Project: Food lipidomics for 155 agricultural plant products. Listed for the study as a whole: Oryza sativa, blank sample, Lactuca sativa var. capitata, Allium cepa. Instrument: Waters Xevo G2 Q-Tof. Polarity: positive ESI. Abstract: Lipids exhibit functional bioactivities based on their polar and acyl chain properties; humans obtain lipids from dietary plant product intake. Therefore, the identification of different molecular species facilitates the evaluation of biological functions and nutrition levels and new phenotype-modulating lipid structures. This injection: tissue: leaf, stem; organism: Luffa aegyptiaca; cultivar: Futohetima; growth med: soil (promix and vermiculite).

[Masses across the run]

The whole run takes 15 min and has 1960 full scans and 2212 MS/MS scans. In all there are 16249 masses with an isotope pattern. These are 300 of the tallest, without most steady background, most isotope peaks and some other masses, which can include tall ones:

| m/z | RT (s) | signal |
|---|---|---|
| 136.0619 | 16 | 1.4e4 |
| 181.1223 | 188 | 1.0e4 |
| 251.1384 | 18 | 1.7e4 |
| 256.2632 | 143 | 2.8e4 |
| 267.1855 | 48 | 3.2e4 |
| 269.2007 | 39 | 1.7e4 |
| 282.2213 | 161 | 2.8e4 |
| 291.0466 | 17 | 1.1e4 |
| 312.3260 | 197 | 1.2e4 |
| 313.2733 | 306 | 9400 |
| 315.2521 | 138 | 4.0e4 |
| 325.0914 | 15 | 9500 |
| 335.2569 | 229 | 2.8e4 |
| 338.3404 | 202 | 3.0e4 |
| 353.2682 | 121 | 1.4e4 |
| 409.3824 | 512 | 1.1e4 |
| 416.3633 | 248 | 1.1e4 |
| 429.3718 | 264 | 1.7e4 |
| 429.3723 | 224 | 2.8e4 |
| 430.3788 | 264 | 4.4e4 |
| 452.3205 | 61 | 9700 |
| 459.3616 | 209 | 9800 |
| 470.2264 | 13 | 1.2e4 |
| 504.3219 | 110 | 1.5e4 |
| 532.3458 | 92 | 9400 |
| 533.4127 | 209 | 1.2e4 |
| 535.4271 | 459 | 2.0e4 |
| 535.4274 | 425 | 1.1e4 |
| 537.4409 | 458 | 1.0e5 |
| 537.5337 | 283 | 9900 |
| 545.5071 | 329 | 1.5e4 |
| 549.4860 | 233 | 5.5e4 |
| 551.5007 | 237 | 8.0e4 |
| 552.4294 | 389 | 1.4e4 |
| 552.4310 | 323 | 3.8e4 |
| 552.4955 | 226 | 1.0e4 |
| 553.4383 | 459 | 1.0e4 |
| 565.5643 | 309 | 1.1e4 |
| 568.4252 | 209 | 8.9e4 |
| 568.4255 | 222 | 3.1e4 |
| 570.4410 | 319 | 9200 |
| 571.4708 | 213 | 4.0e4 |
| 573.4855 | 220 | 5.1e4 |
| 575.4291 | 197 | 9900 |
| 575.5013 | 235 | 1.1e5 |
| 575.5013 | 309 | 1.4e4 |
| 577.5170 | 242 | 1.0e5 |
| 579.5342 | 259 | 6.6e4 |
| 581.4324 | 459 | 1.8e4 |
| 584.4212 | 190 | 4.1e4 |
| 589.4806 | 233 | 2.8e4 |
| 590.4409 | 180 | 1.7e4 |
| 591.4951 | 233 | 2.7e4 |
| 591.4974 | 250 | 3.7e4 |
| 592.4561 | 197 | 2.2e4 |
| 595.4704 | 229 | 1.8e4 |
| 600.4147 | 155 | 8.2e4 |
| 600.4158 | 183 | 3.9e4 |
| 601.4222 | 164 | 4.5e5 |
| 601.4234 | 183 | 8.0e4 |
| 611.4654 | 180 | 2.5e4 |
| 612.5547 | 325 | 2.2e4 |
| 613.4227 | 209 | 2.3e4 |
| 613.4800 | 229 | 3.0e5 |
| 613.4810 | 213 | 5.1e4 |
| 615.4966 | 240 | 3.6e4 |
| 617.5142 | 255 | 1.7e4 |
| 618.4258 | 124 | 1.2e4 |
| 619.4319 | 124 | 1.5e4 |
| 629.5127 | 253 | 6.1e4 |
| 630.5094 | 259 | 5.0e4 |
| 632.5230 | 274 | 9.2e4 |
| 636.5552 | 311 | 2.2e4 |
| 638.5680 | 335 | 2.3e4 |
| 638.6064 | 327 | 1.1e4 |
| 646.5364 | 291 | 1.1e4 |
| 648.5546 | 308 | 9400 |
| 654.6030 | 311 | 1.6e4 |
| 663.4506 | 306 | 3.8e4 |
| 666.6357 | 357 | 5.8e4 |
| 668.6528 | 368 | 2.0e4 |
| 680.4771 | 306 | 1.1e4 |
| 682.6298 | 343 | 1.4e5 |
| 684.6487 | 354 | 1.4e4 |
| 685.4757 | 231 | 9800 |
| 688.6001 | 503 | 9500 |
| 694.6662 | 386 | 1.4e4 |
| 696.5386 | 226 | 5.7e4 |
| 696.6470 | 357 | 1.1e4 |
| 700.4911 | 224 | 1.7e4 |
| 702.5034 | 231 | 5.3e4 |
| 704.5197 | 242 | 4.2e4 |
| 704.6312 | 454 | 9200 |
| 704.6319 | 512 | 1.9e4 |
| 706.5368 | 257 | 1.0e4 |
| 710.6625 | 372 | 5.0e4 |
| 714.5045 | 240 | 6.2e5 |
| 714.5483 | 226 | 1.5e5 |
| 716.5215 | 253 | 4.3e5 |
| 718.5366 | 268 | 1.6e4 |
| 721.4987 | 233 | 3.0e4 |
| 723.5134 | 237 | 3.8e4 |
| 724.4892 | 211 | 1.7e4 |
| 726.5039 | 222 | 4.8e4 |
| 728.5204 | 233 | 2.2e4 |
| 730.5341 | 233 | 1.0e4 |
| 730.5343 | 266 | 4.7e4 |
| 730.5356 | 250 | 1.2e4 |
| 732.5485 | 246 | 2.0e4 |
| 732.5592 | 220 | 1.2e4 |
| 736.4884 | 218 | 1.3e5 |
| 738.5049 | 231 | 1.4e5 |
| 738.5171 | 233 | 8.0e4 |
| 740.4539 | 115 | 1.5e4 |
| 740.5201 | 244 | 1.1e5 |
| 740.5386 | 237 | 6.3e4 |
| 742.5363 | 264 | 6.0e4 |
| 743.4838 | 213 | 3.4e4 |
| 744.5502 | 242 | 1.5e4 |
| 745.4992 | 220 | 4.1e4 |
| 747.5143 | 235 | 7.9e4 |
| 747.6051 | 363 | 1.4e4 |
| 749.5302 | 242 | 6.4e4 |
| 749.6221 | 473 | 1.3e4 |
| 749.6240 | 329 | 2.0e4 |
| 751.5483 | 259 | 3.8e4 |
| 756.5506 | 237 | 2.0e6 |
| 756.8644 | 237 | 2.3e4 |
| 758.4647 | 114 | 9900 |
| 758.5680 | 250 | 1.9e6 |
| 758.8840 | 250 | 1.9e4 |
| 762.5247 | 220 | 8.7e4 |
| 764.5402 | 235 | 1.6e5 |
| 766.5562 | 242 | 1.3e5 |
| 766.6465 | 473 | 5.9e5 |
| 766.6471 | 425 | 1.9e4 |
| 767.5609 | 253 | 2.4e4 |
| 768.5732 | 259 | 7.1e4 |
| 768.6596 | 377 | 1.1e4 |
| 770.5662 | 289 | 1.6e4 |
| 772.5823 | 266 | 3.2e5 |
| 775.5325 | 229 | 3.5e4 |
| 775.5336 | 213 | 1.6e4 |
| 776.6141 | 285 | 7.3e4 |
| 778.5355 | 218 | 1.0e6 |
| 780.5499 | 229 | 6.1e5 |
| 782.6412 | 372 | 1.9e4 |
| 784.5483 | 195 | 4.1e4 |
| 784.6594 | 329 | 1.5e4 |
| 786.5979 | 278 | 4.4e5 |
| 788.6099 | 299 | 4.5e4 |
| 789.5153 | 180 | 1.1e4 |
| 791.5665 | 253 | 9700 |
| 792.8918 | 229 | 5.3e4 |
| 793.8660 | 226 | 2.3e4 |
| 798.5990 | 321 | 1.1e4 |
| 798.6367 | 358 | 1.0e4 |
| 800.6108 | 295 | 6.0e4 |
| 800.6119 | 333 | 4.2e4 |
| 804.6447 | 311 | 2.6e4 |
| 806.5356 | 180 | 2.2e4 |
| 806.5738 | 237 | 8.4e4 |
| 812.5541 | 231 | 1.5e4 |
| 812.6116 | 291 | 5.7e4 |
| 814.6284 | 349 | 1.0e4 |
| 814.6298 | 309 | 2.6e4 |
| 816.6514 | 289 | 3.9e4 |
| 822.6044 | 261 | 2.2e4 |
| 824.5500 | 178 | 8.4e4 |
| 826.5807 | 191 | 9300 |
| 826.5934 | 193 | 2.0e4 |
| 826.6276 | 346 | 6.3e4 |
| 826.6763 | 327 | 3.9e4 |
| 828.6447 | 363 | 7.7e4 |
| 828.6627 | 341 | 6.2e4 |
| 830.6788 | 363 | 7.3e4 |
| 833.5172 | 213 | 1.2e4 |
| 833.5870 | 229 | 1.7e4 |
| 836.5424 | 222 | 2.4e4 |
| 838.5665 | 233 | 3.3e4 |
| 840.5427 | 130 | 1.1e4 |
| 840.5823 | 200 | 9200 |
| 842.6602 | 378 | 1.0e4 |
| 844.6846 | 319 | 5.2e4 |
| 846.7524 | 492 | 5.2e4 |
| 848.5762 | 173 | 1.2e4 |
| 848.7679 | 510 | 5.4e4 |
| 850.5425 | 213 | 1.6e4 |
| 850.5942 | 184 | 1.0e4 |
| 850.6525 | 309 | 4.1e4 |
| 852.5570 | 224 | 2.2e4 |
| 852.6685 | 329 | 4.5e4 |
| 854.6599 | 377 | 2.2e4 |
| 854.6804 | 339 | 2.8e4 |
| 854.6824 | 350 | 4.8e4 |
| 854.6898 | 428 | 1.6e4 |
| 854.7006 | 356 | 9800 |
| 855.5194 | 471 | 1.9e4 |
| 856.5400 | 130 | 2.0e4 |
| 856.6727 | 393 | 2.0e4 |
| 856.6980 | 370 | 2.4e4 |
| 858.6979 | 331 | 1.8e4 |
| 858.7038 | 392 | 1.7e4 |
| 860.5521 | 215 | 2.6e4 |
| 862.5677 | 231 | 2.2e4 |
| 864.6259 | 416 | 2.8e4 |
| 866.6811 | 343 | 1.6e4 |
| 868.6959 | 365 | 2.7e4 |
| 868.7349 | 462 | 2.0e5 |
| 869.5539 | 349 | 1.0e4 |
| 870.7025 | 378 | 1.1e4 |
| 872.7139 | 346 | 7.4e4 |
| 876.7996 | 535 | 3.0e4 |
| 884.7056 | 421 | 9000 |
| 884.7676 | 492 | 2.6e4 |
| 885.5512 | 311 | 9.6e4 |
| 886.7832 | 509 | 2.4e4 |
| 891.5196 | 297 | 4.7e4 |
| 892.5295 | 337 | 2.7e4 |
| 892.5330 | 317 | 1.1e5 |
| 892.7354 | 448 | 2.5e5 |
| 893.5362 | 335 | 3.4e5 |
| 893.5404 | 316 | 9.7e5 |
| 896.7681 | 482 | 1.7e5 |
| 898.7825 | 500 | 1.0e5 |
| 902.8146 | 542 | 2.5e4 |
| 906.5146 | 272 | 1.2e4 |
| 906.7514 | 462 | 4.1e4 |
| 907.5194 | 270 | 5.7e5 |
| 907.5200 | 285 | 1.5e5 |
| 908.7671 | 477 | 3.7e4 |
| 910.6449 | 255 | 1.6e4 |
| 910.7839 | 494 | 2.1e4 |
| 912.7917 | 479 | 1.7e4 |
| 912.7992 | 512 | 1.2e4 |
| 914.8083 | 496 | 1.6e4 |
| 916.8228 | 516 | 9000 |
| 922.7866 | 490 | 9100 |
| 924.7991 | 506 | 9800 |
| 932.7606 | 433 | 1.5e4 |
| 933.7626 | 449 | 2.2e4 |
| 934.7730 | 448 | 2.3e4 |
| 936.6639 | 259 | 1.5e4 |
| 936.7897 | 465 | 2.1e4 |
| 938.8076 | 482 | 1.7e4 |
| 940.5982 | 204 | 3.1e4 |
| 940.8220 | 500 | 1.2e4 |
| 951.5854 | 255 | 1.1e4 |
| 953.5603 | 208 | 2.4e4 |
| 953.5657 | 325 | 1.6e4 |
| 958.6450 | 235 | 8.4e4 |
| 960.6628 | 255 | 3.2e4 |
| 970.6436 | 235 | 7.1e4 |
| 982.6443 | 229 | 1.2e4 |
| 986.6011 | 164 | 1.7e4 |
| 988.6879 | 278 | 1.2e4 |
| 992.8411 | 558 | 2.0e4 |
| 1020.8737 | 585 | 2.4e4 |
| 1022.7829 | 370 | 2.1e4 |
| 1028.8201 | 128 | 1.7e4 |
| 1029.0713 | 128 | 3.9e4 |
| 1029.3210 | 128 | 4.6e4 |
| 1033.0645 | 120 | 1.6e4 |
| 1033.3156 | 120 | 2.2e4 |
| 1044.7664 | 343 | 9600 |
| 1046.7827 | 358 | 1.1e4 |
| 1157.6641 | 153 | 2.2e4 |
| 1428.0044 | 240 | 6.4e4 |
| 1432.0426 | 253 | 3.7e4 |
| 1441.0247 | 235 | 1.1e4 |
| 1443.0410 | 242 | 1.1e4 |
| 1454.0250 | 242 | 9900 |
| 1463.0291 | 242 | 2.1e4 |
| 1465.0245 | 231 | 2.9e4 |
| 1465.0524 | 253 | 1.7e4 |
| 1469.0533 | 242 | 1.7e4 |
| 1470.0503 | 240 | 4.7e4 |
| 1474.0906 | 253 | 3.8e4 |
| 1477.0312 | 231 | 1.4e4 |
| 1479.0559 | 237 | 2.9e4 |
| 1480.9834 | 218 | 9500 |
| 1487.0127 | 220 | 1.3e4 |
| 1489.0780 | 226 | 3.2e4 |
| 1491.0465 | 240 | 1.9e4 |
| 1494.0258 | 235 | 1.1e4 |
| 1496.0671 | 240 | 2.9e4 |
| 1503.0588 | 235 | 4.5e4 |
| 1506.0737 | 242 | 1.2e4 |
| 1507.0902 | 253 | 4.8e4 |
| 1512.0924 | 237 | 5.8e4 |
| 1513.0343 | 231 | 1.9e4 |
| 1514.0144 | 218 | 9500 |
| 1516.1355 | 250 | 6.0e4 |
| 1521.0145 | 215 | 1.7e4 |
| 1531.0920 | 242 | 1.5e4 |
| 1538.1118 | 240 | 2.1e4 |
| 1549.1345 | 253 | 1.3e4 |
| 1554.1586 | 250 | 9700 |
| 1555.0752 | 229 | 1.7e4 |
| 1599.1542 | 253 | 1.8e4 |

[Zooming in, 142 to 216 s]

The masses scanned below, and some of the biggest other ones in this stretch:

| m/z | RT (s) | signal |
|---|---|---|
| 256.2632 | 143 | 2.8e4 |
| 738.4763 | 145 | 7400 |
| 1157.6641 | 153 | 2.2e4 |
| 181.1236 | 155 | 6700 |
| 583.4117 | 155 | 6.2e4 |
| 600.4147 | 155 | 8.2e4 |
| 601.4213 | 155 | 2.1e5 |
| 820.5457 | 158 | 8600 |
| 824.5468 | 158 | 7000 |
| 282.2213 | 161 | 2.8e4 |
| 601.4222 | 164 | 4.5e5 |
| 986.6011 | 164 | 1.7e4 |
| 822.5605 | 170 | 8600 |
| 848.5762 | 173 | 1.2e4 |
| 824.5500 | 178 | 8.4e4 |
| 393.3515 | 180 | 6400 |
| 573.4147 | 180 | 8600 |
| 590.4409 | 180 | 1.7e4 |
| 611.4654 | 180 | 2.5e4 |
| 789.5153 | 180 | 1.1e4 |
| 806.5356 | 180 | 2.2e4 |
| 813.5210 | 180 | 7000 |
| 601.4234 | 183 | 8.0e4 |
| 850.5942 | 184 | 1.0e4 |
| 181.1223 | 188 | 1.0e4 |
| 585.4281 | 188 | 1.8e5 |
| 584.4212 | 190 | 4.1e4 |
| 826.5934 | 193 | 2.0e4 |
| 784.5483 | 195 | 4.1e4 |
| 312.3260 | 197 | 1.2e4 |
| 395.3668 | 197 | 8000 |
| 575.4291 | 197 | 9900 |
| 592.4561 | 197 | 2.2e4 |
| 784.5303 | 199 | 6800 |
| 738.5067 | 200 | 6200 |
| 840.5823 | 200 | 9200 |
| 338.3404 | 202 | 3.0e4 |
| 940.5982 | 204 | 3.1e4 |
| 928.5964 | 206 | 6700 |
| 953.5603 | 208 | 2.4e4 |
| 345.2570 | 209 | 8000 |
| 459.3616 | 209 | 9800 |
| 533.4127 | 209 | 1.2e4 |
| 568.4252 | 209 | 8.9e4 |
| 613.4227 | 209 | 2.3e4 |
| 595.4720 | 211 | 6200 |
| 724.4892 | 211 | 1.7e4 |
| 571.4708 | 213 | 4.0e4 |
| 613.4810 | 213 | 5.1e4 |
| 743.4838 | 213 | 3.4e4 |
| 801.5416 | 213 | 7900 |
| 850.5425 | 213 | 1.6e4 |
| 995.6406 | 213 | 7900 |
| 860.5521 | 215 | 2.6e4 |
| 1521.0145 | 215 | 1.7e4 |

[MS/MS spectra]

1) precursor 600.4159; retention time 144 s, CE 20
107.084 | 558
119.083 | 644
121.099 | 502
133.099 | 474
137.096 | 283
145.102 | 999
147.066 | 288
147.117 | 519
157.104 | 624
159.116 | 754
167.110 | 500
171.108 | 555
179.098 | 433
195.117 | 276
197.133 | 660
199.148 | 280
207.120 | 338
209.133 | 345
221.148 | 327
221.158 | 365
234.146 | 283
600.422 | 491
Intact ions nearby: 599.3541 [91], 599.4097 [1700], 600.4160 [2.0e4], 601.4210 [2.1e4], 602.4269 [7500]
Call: Low-mass fragments fit 147.117 C11H15+, 137.096 C9H13O+.

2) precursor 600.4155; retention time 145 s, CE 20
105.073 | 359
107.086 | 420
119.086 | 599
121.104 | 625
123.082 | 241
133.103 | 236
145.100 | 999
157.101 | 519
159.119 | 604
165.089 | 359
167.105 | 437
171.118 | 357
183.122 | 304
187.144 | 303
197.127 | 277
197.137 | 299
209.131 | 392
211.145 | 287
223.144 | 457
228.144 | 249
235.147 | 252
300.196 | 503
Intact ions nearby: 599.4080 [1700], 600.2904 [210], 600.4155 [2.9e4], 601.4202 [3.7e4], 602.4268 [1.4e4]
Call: Low-mass fragments fit 157.101 C12H13+, 119.086 C9H11+, 107.086 C8H11+.

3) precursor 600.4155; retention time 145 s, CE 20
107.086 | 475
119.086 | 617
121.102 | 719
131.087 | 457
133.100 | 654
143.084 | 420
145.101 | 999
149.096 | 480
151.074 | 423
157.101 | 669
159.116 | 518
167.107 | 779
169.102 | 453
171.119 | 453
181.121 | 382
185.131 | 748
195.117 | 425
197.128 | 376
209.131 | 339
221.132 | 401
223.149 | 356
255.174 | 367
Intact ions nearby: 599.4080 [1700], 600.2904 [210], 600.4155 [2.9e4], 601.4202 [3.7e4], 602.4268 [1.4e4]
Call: Low-mass fragments fit 169.102 C13H13+, 159.116 C12H15+, 157.101 C12H13+, 145.101 C11H13+, 119.086 C9H11+, 107.086 C8H11+.

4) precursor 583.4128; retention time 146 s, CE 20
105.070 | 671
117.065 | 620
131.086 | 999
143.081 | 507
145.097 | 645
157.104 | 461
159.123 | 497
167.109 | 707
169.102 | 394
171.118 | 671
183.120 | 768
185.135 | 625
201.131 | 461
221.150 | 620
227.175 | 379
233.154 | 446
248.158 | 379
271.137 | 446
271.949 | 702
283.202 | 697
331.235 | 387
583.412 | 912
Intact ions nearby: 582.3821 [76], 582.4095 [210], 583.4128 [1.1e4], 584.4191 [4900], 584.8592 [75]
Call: Ion formula probably C40H55O3+. This scan alone may not settle the call. Some main peaks are unassigned, so the spectrum may be mixed.

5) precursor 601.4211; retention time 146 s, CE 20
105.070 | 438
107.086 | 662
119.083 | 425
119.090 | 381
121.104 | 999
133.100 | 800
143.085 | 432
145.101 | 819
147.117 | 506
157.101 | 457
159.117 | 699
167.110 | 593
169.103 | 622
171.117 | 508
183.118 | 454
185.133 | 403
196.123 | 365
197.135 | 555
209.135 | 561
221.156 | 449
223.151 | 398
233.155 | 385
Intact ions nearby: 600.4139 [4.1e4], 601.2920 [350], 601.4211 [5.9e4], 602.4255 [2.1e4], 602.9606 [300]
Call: Ion formula C40H57O4+; adduct and structure open. This scan alone may not settle the call.

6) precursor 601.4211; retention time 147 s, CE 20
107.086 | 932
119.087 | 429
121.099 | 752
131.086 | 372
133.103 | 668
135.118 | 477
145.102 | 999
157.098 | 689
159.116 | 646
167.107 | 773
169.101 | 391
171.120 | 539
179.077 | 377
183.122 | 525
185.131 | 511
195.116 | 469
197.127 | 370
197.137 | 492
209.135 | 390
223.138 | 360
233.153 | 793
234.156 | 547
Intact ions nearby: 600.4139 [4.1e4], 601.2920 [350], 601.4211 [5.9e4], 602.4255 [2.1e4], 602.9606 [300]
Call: Ion formula C40H57O4+; adduct and structure open. This scan alone may not settle the call. Some main peaks are unassigned, so the spectrum may be mixed.

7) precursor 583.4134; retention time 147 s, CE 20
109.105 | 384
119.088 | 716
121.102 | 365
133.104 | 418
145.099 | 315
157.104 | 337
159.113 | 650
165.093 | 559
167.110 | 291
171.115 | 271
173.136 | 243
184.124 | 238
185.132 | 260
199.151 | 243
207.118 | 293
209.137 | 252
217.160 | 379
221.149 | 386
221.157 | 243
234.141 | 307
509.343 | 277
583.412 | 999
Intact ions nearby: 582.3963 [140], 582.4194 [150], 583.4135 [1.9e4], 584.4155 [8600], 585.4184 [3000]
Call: Ion formula probably C40H55O3+. Some main peaks are unassigned, so the spectrum may be mixed.

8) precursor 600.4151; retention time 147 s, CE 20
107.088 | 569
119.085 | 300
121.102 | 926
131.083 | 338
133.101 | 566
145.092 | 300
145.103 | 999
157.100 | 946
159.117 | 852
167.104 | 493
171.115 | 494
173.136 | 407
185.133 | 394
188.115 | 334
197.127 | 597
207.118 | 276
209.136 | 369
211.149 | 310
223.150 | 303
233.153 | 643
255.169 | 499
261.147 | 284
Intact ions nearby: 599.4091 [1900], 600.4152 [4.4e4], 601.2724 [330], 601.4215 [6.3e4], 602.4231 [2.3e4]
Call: Low-mass fragments fit 159.117 C12H15+, 157.100 C12H13+, 133.101 C10H13+, 119.085 C9H11+.

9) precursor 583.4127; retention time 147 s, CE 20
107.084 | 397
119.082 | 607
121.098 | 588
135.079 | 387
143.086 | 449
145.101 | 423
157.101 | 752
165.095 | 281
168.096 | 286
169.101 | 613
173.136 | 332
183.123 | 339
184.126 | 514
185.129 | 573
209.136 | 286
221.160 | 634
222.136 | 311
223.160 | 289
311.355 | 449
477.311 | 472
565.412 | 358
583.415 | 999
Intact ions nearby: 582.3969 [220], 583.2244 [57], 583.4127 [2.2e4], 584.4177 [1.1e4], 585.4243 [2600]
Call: Ion formula C40H55O3+; adduct and structure open. Another ion of the same compound would help confirm this. Some main peaks are unassigned, so the spectrum may be mixed.

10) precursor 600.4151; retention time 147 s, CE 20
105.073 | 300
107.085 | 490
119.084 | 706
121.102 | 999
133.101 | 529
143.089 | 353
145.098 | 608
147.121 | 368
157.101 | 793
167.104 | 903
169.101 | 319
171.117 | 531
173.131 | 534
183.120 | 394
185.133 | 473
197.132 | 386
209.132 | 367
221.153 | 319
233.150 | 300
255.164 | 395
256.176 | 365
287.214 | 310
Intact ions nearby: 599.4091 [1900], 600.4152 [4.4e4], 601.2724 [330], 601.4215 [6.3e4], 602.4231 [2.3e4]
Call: Low-mass fragments fit 171.117 C13H15+, 169.101 C13H13+, 157.101 C12H13+, 133.101 C10H13+, 107.085 C8H11+.

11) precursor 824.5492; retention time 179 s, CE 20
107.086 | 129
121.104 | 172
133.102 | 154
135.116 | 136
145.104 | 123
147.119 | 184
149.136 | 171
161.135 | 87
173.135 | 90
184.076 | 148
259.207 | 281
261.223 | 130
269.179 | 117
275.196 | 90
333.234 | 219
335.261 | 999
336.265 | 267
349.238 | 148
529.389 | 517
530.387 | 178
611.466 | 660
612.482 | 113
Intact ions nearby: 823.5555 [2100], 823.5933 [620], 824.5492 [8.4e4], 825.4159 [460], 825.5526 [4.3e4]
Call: Low-mass fragments fit 135.116 C10H15+, 107.086 C8H11+.

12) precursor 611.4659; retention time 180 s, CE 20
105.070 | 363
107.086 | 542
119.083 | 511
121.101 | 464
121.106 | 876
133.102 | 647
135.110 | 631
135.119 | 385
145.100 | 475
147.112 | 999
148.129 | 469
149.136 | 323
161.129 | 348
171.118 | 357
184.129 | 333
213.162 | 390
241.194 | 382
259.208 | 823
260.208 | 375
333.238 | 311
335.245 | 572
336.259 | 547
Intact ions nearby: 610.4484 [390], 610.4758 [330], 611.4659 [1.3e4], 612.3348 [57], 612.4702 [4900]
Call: Low-mass fragments fit 107.086 C8H11+, 105.070 C8H9+.

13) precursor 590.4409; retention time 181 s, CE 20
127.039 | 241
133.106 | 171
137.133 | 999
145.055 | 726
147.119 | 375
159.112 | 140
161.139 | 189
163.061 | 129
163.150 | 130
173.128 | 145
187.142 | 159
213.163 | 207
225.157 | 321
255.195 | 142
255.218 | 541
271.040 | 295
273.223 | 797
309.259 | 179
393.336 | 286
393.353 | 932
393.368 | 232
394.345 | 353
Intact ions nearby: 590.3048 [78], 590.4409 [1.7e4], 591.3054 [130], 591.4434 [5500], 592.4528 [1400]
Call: Ion formula probably C35H60NO6+. (p = 0.57).
Annotated peaks: m/z 127.039 C6H7O3+ | m/z 137.133 C10H17+ | m/z 213.163 C16H21+ | m/z 255.195 C15H27O3+ | m/z 273.223 C19H29O+ | m/z 309.259 C23H33+ | m/z 393.336 C25H45O3+ (C10H15NO3 lost) | m/z 393.353 C29H45+ (C6H15NO6 lost)

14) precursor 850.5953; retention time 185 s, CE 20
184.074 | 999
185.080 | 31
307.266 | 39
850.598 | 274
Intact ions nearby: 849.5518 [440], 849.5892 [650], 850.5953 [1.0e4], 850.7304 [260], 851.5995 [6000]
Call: Ion C48H85NO9P+, likely [M+H]+ of C48H84NO9P; structure open. This scan alone may not settle the call. (p = 0.83).
Annotated peaks: m/z 184.074 C5H15NO4P+ | m/z 850.598 C48H85NO9P+ precursor

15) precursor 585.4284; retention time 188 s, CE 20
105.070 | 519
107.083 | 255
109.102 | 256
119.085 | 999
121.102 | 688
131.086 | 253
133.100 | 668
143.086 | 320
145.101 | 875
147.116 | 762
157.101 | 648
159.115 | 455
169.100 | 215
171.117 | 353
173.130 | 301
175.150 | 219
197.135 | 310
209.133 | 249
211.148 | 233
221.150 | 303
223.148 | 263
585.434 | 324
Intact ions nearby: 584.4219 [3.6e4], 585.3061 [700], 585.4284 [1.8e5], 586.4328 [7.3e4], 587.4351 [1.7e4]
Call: [M+H]+ of C40H56O3; best candidate, uncertain: Antheraxanthin, CC(C=CC=C(C)C=CC1=C(C)CC(O)CC1(C)C)=CC=CC=C(C)C=CC=C(C)C=CC12OC1(C)CC(O)CC2(C)C. (p = 0.50). Likely class: Prenol lipids.
Annotated peaks: m/z 105.070 C8H9+ | m/z 109.102 C8H13+ | m/z 119.085 C9H11+ | m/z 131.086 C10H11+ | m/z 133.100 C10H13+ | m/z 143.086 C11H11+ | m/z 145.101 C11H13+ | m/z 157.101 C12H13+ | m/z 171.117 C13H15+ | m/z 209.133 C16H17+ | m/z 211.148 C16H19+ | m/z 223.148 C17H19+ | m/z 585.434 C40H57O3+ precursor
Possible structures for C40H56O3 [M+H]+ (probability): Antheraxanthin, CC(C=CC=C(C)C=CC1=C(C)CC(O)CC1(C)C)=CC=CC=C(C)C=CC=C(C)C=CC12OC1(C)CC(O)CC2(C)C 0.50 | Flavoxanthin, CC(C=CC=C(C)C=CC1C(C)=CC(O)CC1(C)C)=CC=CC=C(C)C=CC=C(C)C1C=C2C(C)(C)CC(O)CC2(C)O1 0.14 | CC(C=CC=C(C)C=CC1C(C)=CC(O)CC1(C)C)=CC=CC=C(C)C=CC=C(C)C=CC1(O)C(C)=CC(O)CC1(C)C 0.07 | not listed 0.29

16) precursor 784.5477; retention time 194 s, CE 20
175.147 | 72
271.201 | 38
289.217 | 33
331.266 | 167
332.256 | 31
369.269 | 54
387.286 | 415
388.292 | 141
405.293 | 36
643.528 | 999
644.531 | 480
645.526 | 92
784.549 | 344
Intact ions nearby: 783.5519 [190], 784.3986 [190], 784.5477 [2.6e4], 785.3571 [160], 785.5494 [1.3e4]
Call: Ion formula probably C43H79NO9P+. (p = 0.82).
Annotated peaks: m/z 175.147 C13H19+ | m/z 643.528 C41H71O5+ (C2H8NO4P lost) | m/z 784.549 C43H79NO9P+ precursor

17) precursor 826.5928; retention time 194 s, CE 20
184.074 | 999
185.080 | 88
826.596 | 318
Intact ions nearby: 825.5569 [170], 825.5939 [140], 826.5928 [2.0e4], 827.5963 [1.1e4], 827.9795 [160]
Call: Probably PC 38:4;O, C46H84NO9P, as [M+H]+. (p = 0.85).
Annotated peaks: m/z 184.074 C5H15NO4P+ | m/z 185.080 C9H13O4+ | m/z 826.596 C46H85NO9P+ precursor

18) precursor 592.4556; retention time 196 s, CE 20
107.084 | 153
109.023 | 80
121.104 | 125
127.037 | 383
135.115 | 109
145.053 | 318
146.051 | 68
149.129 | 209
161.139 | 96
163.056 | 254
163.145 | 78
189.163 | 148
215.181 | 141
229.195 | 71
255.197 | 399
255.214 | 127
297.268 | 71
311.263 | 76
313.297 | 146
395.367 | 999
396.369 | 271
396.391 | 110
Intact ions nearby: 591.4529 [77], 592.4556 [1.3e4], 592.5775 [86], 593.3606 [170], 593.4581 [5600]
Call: Ion formula probably C35H62NO6+. (p = 0.83). Likely class: Steroids and steroid derivatives.
Annotated peaks: m/z 189.163 C14H21+ | m/z 229.195 C17H25+ | m/z 255.197 C18H25N+• | m/z 395.367 C29H47+ (C6H15NO6 lost)

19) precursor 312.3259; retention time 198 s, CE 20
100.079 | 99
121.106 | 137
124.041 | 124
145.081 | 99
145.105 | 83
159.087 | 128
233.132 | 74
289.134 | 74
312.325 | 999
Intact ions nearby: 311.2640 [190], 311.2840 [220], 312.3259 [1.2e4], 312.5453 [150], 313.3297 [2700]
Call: Ion formula probably C20H42NO+. This scan alone may not settle the call.

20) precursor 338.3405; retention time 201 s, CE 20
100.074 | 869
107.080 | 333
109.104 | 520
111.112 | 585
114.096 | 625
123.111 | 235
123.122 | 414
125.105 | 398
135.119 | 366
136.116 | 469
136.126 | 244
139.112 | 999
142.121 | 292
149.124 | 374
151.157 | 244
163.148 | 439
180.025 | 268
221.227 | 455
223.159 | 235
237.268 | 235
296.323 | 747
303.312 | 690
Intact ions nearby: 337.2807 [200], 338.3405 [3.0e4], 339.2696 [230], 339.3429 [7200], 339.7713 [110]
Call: Ion formula probably C22H44NO+. Some main peaks are unassigned, so the spectrum may be mixed.

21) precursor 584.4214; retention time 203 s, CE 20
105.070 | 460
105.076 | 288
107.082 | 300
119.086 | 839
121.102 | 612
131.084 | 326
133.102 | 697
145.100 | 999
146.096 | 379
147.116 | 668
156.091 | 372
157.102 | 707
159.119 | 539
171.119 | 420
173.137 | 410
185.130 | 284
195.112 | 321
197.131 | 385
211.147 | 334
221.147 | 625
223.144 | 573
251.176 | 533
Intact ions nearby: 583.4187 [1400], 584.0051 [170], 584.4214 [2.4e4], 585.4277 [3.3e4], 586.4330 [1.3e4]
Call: Low-mass fragments fit 147.116 C11H15+, 146.096 C10H12N+, 145.100 C11H13+, 133.102 C10H13+, 119.086 C9H11+, 105.070 C8H9+.

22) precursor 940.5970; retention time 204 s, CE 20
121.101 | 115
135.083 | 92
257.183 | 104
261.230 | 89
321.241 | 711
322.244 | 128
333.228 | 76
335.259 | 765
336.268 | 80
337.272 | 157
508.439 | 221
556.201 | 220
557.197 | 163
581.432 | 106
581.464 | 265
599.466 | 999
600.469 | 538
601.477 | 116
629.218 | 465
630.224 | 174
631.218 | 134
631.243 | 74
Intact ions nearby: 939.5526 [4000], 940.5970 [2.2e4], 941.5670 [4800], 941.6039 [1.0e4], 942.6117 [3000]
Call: Precursor ion composition C50H86NO15+; no structure assigned.
Annotated peaks: m/z 321.241 C20H33O3+ | m/z 333.228 C17H33O6+ | m/z 335.259 C21H35O3+ | m/z 336.268 C24H34N+ | m/z 337.272 C21H37O3+ | m/z 556.201 C25H34NO13+ | m/z 581.432 C33H59NO7+• | m/z 581.464 C31H65O9+ | m/z 599.466 C38H63O5+

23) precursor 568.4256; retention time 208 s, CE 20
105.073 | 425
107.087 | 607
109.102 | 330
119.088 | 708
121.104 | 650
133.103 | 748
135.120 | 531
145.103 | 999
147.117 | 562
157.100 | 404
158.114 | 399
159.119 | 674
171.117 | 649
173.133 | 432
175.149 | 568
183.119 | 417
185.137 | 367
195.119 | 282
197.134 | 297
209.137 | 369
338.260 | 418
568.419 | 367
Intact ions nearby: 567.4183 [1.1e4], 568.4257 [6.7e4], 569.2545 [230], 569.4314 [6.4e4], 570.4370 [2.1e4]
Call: Low-mass fragments fit 173.133 C13H17+, 171.117 C13H15+, 147.117 C11H15+, 109.102 C8H13+.

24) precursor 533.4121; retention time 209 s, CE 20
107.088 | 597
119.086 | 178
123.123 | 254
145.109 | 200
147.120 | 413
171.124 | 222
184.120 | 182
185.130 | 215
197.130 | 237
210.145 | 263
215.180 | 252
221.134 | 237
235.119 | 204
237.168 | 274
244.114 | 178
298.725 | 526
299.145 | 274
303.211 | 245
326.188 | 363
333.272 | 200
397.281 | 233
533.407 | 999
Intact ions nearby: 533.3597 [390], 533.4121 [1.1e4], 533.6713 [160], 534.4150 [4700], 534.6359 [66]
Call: Low-mass fragments fit 119.086 C9H11+.

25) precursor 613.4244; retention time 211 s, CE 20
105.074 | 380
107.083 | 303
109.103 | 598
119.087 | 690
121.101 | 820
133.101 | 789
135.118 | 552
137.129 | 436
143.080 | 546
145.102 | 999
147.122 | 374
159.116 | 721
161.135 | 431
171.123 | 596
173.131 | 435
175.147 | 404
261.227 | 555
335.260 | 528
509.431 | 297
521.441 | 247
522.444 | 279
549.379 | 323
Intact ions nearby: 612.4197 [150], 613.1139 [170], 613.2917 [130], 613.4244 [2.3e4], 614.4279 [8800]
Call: Ion formula probably C41H57O4+. This scan alone may not settle the call.

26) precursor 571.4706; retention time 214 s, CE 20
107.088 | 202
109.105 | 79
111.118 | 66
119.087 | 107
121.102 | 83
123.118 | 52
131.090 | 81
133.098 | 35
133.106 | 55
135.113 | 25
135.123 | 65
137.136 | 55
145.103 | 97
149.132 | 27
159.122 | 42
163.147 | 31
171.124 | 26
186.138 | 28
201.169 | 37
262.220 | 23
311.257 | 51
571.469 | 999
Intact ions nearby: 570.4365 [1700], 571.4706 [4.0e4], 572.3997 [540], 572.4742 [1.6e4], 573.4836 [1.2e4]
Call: Ion formula probably C37H63O4+.

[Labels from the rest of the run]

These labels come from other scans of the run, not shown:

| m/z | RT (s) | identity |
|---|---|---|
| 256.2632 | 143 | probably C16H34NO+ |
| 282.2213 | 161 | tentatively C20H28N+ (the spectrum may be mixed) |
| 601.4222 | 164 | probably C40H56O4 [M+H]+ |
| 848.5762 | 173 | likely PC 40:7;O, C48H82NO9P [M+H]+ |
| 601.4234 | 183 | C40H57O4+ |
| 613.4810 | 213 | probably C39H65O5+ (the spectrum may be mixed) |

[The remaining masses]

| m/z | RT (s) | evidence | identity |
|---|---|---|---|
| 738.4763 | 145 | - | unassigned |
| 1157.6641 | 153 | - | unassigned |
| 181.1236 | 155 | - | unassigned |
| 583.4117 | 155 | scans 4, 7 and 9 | tentatively C40H55O3+ (the spectrum may be mixed) |
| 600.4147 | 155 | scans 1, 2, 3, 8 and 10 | unassigned |
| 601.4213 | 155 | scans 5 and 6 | probably C40H57O4+ |
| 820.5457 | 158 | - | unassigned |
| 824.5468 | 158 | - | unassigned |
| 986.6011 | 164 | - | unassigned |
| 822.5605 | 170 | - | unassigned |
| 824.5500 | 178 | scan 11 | unassigned |
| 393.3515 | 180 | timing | probably an in-source fragment of the molecule that gives 590.4409 (tentatively C35H60NO6+) |
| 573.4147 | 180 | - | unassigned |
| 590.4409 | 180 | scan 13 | tentatively C35H60NO6+ |
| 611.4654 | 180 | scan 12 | unassigned |
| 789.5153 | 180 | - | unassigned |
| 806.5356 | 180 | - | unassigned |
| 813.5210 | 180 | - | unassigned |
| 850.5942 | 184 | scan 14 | probably C48H84NO9P [M+H]+ |
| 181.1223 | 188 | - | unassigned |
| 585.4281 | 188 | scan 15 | tentatively Antheraxanthin, C40H56O3 [M+H]+ |
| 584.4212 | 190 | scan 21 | unassigned |
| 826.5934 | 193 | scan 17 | likely PC 38:4;O, C46H84NO9P [M+H]+ |
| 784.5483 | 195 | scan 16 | tentatively C43H79NO9P+ |
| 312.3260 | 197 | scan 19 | tentatively C20H42NO+ |
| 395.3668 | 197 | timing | probably an in-source fragment of the molecule that gives 592.4561 (tentatively C35H62NO6+) |
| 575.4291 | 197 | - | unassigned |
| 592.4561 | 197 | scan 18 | tentatively C35H62NO6+ |
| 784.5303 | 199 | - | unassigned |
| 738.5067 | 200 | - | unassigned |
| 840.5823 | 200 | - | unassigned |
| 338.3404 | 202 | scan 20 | tentatively C22H44NO+ (the spectrum may be mixed) |
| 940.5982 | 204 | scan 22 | C50H86NO15+ |
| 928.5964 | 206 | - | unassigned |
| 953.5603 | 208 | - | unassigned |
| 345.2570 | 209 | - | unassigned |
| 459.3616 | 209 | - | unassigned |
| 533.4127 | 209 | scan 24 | unassigned |
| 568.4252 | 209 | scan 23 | unassigned |
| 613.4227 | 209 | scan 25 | tentatively C41H57O4+ |
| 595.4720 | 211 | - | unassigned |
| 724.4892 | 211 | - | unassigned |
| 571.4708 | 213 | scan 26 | tentatively C37H63O4+ |
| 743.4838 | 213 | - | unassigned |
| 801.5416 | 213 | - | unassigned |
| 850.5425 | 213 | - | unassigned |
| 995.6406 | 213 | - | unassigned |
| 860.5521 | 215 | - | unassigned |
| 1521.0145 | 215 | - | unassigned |